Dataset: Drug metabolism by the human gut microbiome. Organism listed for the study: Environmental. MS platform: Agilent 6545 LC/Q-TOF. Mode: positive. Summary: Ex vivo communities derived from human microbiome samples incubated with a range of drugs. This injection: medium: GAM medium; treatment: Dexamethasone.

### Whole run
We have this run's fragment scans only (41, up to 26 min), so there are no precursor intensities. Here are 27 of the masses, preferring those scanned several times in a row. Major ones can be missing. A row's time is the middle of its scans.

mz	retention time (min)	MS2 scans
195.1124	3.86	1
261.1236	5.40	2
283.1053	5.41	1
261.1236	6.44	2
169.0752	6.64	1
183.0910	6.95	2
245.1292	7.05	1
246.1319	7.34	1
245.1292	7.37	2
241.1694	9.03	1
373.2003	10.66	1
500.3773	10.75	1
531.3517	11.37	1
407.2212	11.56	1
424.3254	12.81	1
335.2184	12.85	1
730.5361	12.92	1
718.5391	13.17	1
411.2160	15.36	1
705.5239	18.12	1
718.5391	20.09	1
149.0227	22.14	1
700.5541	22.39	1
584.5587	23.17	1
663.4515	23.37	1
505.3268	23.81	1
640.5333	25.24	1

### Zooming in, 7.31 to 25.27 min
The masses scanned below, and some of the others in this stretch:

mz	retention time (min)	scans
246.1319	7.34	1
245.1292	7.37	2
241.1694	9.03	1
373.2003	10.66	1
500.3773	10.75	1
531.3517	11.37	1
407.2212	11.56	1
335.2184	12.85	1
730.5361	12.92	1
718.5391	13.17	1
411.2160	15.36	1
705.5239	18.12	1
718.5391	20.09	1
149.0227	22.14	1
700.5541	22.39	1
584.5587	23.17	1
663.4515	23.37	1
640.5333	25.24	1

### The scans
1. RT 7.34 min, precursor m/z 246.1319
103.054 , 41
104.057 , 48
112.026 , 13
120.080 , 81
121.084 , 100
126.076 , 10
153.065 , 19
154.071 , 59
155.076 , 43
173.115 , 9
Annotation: The ion is C14H17N2O2+. What was isolated is the M+1 isotope of that ion.

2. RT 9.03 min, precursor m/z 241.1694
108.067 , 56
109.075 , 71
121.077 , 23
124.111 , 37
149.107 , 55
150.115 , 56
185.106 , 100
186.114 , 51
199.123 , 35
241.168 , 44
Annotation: Peaks explained: 199.123 C13H15N2+, 185.106 C12H13N2+, 149.107 C9H13N2+, 124.111 C8H14N+, 109.075 C6H9N2+. Ion formula probably C16H21N2+. Estimated probability 0.67.

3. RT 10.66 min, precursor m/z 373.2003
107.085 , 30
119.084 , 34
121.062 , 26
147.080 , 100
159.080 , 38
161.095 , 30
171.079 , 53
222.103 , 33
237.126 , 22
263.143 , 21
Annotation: Fragments: 171.079 C12H11O+, 159.080 C11H11O+, 147.080 C10H11O+, 119.084 C9H11+. Ion C22H29O5+, likely [M+H]+ of C22H28O5; structure open. Estimated probability 0.89. Class: Steroids and steroid derivatives.

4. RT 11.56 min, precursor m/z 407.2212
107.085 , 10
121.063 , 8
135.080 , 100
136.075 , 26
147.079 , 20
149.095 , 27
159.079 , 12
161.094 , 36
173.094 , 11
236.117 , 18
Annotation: Fragment formulas: 161.094 C11H13O+, 149.095 C10H13O+, 135.080 C9H11O+. Ion formula probably C26H31O4+. Estimated probability 0.66.

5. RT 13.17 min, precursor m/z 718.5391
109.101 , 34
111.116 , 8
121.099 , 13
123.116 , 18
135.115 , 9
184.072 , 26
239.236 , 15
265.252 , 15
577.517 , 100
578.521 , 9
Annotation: Assigned ions: 577.517 C37H69O4+, 184.072 C5H15NO4P+, 123.116 C9H15+, 109.101 C8H13+. The ion is C39H77NO8P+. Estimated probability 0.96. Class: Glycerophospholipids.

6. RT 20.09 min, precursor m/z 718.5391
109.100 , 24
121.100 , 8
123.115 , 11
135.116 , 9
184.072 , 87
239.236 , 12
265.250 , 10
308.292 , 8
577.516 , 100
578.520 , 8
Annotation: Fragment formulas: 577.516 C37H69O4+, 265.250 C18H33O+, 239.236 C16H31O+, 184.072 C5H15NO4P+, 123.115 C9H15+, 109.100 C8H13+. The ion is C39H77NO8P+. Estimated probability 1.00. Class: Glycerophospholipids.

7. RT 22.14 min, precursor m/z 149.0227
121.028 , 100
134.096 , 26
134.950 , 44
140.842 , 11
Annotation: Precursor loses CO to 121.028. Ion formula probably C8H5O3+. Estimated probability 0.72.

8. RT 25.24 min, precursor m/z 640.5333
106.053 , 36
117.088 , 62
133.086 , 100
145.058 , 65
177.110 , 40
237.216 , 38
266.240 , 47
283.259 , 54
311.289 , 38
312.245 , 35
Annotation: No formula scored well. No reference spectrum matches.

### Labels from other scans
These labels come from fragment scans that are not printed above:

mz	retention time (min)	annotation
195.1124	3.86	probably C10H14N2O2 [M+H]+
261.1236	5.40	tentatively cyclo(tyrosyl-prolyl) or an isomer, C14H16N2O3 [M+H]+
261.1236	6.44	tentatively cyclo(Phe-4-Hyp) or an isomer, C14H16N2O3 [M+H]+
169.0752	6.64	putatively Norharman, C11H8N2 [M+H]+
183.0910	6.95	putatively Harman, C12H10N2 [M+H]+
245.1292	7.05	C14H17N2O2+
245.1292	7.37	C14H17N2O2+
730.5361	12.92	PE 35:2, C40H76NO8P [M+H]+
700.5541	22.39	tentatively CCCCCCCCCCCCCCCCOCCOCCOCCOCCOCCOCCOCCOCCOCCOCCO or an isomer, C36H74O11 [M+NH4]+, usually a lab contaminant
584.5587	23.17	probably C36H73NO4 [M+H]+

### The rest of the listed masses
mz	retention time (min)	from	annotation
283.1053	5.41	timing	probably [M+Na]+ of the molecule that gives 261.1236 (tentatively cyclo(tyrosyl-prolyl) or an isomer)
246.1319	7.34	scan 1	perhaps an isotope peak of C14H17N2O2+
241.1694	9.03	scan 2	tentatively C16H21N2+
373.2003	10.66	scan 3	probably C22H28O5 [M+H]+
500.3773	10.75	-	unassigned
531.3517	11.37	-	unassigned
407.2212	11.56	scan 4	tentatively C26H31O4+
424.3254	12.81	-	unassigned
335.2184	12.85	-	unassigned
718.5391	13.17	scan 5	C39H77NO8P+
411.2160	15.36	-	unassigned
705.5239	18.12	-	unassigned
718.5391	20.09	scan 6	C39H77NO8P+
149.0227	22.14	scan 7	tentatively C8H5O3+
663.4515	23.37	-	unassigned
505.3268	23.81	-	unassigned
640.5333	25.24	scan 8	unassigned

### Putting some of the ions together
- At 5.40 min, 2 masses probably come from one molecule, tentatively cyclo(tyrosyl-prolyl) or an isomer (C14H16N2O3): 261.1236 [M+H]+ and 283.1053 [M+Na]+.